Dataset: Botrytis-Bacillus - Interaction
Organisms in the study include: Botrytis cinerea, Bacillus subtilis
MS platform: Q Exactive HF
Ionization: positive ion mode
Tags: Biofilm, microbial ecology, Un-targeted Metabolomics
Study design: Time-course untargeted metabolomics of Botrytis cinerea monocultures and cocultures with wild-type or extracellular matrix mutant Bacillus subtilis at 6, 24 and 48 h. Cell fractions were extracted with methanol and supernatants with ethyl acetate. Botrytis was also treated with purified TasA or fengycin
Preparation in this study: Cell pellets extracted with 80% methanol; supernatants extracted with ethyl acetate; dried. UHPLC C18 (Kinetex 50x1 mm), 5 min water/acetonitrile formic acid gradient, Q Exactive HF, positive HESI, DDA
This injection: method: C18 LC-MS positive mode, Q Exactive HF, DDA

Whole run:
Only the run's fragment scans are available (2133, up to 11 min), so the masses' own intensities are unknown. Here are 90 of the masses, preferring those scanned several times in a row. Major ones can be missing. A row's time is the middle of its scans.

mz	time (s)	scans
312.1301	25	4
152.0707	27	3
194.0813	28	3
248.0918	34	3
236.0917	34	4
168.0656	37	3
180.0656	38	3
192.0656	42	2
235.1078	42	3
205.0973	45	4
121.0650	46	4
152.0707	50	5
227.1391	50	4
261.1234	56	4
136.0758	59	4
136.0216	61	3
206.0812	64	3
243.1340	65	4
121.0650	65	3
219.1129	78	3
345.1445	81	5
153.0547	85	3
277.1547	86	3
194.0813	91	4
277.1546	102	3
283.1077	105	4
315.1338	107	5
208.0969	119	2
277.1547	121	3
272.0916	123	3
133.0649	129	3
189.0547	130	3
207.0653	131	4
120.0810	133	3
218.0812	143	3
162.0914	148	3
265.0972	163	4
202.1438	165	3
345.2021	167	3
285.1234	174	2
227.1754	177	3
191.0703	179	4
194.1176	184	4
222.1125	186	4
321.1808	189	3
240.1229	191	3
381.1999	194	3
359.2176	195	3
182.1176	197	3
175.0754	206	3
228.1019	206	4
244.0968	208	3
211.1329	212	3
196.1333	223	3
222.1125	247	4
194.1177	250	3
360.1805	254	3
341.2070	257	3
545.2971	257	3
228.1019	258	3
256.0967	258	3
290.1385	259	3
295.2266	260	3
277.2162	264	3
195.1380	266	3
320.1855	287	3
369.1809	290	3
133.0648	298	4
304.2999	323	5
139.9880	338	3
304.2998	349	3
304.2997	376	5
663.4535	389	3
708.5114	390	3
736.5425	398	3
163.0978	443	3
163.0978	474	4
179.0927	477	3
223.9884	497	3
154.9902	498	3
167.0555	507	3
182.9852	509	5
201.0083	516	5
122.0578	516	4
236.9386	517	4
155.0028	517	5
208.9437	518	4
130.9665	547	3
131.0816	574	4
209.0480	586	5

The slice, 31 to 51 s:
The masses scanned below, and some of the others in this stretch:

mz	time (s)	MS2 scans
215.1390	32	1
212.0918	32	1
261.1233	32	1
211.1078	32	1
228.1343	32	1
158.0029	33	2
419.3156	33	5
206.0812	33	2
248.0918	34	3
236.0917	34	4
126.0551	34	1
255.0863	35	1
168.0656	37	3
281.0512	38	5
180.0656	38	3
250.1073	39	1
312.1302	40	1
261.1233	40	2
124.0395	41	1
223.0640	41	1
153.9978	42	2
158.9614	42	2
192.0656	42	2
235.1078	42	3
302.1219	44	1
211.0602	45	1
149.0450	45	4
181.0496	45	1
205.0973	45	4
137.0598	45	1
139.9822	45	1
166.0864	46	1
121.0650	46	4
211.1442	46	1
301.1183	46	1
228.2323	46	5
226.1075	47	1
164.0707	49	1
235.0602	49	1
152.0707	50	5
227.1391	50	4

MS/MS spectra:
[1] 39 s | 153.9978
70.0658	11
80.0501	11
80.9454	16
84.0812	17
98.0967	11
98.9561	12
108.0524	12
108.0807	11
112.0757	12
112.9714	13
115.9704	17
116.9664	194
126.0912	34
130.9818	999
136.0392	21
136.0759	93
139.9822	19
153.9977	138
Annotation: Reads as inorganic or metal-containing ion. Estimated probability 0.80.

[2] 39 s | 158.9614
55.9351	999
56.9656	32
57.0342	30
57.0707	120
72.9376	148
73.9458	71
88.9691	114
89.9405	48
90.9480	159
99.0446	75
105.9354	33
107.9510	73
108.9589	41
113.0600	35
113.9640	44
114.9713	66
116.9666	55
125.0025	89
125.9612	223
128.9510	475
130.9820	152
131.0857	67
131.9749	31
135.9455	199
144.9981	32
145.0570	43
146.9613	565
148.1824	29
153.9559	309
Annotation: Reads as salt cluster ion. Estimated probability 0.80.

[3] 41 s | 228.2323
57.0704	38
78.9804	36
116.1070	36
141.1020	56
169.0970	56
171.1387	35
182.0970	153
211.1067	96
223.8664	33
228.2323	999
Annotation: Ion formula probably C14H30NO+. A better scan would help confirm this.

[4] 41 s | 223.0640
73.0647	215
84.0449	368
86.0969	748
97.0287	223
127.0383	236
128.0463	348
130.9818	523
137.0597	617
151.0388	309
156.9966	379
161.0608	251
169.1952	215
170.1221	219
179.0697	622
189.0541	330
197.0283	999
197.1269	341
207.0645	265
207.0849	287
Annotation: Small ions: 84.0449 C4H6NO+, 73.0647 C4H9O+. Commonly read as 84.0449 (glutamate or glutamine fragment), though other structures fit. Formula: undetermined. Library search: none.

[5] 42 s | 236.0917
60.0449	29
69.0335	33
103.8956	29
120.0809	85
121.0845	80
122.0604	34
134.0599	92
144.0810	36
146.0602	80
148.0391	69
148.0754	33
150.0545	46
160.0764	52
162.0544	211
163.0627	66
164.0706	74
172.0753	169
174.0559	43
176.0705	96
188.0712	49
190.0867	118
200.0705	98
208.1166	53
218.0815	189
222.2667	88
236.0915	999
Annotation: Likely formula C12H13NO4 ([M+H]+, ion C12H14NO4+). Estimated probability 0.78.
Peak assignments: 60.0449 C2H6NO+; 69.0335 C4H5O+; 120.0809 C8H10N+; 122.0604 C7H8NO+; 134.0599 C8H8NO+; 144.0810 C10H10N+ (C2H4O4 lost); 146.0602 C9H8NO+ (C3H6O3 lost); 148.0391 C8H6NO2+ (C4H8O2 lost); 148.0754 C9H10NO+ (C3H4O3 lost); 150.0545 C8H8NO2+ (C4H6O2 lost); 160.0764 C10H10NO+ (C2H4O3 lost); 162.0544 C9H8NO2+ (C3H6O2 lost); 163.0627 C9H9NO2+•; 164.0706 C9H10NO2+ (C3H4O2 lost); 172.0753 C11H10NO+ (CH2O2 + H2O lost); 174.0559 C10H8NO2+ (C2H6O2 lost); 176.0705 C10H10NO2+ (C2H4O2 lost); 188.0712 C11H10NO2+ (CH4O2 lost); 190.0867 C11H12NO2+ (CH2O2 lost); 200.0705 C12H10NO2+ (2 H2O lost); 218.0815 C12H12NO3+ (H2O lost); 236.0915 precursor

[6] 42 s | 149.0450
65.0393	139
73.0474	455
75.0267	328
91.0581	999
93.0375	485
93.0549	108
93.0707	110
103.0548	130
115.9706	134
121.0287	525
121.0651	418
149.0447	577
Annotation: Small ions: 93.0549 C3H9O3+. Formula: undetermined. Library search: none.

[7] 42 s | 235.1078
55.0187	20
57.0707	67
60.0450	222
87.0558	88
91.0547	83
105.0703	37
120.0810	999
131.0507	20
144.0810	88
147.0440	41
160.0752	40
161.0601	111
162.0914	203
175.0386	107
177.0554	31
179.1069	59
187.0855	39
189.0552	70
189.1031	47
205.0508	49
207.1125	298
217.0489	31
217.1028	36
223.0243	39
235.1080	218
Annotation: [M+H]+ of C12H14N2O3; a weak lead is CYCLO(-PHE-SER), O=C1NC(Cc2ccccc2)C(=O)NC1CO or something close to it. Estimated probability 0.60. Class: Carboxylic acids and derivatives.
Peak assignments: 57.0707 C4H9+; 60.0450 C2H6NO+; 87.0558 C3H7N2O+; 91.0547 C7H7+; 120.0810 C8H10N+; 144.0810 C10H10N+ (C2H5NO3 lost); 147.0440 C9H7O2+ (C3H8N2O lost); 160.0752 C10H10NO+ (C2H5NO2 lost); 161.0601 C10H9O2+ (C2H6N2O lost); 162.0914 C10H12NO+ (C2H3NO2 lost); 175.0386 C10H7O3+ (C2H8N2 lost); 179.1069 C11H15O2+ (CN2O lost); 189.0552 C11H9O3+ (CH6N2 lost); 189.1031 C11H13N2O+ (CH2O2 lost); 207.1125 C11H15N2O2+ (CO lost); 235.1080 precursor

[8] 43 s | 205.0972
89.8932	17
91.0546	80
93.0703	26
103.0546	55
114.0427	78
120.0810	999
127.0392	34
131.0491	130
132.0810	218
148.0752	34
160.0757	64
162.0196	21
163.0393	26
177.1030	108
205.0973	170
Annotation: [M+H]+ of C11H12N2O2; a weak lead is O=C1CNC(=O)C(Cc2ccccc2)N1 or something close to it. Estimated probability 0.58. Class: Carboxylic acids and derivatives.
Peak assignments: 91.0546 C7H7+; 103.0546 C8H7+; 120.0810 C8H10N+ (C3H3NO2 lost); 131.0491 C9H7O+ (C2H6N2O lost); 132.0810 C9H10N+ (C2H3NO2 lost); 160.0757 C10H10NO+ (CH3NO lost); 177.1030 C10H13N2O+ (CO lost); 205.0973 precursor

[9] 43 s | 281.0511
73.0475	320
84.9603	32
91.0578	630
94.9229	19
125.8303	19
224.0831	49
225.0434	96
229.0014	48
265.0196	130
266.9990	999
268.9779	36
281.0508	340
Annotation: Reads as siloxane background ion. Estimated probability 0.95.

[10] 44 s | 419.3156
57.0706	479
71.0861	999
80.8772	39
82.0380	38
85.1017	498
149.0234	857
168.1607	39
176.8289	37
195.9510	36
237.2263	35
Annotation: Likely formula C26H42O4 ([M+H]+, ion C26H43O4+). Estimated probability 0.97. Class: Benzene and substituted derivatives.
Peak assignments: 57.0706 C4H9+; 71.0861 C5H11+; 85.1017 C6H13+; 149.0234 C8H5O3+

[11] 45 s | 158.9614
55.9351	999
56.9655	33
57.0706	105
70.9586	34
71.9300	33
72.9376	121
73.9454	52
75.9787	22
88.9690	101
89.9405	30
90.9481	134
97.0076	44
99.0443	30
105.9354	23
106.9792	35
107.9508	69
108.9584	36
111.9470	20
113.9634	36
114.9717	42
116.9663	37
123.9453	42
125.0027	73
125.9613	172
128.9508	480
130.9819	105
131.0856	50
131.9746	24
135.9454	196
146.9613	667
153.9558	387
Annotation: Reads as salt cluster ion. Estimated probability 0.80.

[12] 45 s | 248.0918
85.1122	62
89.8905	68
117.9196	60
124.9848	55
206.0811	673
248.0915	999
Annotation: Ion formula probably C13H14NO4+. Estimated probability 0.79.
Peak assignments: 206.0811 C11H12NO3+ (C2H2O lost); 248.0915 precursor

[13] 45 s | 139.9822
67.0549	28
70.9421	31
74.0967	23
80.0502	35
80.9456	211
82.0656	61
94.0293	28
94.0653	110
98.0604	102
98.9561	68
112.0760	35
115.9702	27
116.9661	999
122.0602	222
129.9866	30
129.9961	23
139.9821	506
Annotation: Reads as inorganic or metal-containing ion. Estimated probability 0.80.

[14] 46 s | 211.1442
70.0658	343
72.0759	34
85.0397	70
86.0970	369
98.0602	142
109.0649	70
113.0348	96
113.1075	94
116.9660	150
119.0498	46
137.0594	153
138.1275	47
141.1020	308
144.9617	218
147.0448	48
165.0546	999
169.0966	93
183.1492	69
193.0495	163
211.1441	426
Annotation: The ion is C11H19N2O2+.

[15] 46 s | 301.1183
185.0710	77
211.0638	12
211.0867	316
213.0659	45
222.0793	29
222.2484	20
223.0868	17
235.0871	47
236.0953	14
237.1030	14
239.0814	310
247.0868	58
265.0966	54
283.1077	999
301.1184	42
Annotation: [M+H]+ of C16H16N2O4; best candidate, uncertain: 3,4,5-trihydroxy-1-(9H-pyrido[3,4-b]indol-1-yl)pentan-1-one, O=C(CC(O)C(O)CO)c1nccc2c1[nH]c1ccccc12. Estimated probability 0.64. Class: Harmala alkaloids.
Ranked candidates for C16H16N2O4 [M+H]+: 3,4,5-trihydroxy-1-(9H-pyrido[3,4-b]indol-1-yl)pentan-1-one, O=C(CC(O)C(O)CO)c1nccc2c1[nH]c1ccccc12: 64%; 3,4,5-trihydroxy-2-(9H-pyrido[3,4-b]indol-1-yl)pentanal, O=CC(c1nccc2c1[nH]c1ccccc12)C(O)C(O)CO: 3%; other: 33%
Peak assignments: 185.0710 C11H9N2O+; 211.0867 C13H11N2O+ (C3H6O3 lost); 213.0659 C12H9N2O2+ (C4H8O2 lost); 235.0871 C15H11N2O+; 239.0814 C14H11N2O2+ (C2H6O2 lost); 247.0868 C16H11N2O+ (3 H2O lost); 283.1077 C16H15N2O3+ (H2O lost); 301.1184 precursor

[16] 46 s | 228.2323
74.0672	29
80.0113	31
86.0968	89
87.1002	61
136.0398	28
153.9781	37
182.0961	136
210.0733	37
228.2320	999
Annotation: The ion is C14H30NO+. A better scan would help confirm this.

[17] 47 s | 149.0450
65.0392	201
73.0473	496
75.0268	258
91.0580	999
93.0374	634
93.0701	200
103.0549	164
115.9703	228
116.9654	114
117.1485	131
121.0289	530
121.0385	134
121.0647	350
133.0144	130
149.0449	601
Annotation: Formula: undetermined. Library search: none.

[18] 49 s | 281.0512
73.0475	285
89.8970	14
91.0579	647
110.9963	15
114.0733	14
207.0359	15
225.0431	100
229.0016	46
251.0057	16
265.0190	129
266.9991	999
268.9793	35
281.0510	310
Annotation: Reads as siloxane background ion. Estimated probability 0.95.

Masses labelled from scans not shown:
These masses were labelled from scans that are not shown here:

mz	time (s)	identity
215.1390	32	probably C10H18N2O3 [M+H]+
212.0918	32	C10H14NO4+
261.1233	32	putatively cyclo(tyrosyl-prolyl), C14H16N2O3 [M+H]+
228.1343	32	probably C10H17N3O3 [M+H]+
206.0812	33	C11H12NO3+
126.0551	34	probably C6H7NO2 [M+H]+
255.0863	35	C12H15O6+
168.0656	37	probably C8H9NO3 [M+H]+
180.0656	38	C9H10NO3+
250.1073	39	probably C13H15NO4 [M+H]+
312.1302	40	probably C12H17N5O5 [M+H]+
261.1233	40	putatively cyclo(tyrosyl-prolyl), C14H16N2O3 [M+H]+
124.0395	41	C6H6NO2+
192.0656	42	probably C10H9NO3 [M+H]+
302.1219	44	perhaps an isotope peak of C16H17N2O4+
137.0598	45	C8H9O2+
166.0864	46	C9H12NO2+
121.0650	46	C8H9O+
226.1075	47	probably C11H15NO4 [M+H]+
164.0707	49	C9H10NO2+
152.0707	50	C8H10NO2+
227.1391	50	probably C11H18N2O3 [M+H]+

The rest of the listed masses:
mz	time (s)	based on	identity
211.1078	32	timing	probably [M+H-NH3]+ of the molecule that gives 228.1343 (C10H17N3O3)
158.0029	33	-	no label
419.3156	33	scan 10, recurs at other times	probably C26H42O4 [M+H]+ (perhaps background, or a peak's tail)
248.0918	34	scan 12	tentatively C13H14NO4+
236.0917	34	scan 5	probably C12H13NO4 [M+H]+
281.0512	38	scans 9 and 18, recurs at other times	probably a siloxane background ion (perhaps background, or a peak's tail)
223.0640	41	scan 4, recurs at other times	no label (perhaps background, or a peak's tail)
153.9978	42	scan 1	probably an inorganic or metal-containing ion
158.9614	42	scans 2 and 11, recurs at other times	probably a salt cluster ion (perhaps background, or a peak's tail)
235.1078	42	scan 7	tentatively CYCLO(-PHE-SER) or an isomer, C12H14N2O3 [M+H]+
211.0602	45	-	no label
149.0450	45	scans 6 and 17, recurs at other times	no label (perhaps background, or a peak's tail)
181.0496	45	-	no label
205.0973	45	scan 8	tentatively O=C1CNC(=O)C(Cc2ccccc2)N1 or an isomer, C11H12N2O2 [M+H]+
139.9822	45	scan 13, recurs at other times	probably an inorganic or metal-containing ion (perhaps background, or a peak's tail)
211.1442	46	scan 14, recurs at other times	probably C11H19N2O2+ (perhaps background, or a peak's tail)
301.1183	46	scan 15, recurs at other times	tentatively 3,4,5-trihydroxy-1-(9H-pyrido[3,4-b]indol-1-yl)pentan-1-one, C16H16N2O4 [M+H]+ (perhaps background, or a peak's tail)
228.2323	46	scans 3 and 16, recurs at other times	tentatively C14H30NO+ (perhaps background, or a peak's tail)
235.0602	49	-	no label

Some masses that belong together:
- At 32 s, 2 masses probably come from one molecule, C10H17N3O3: 228.1343 [M+H]+ and 211.1078 [M+H-NH3]+.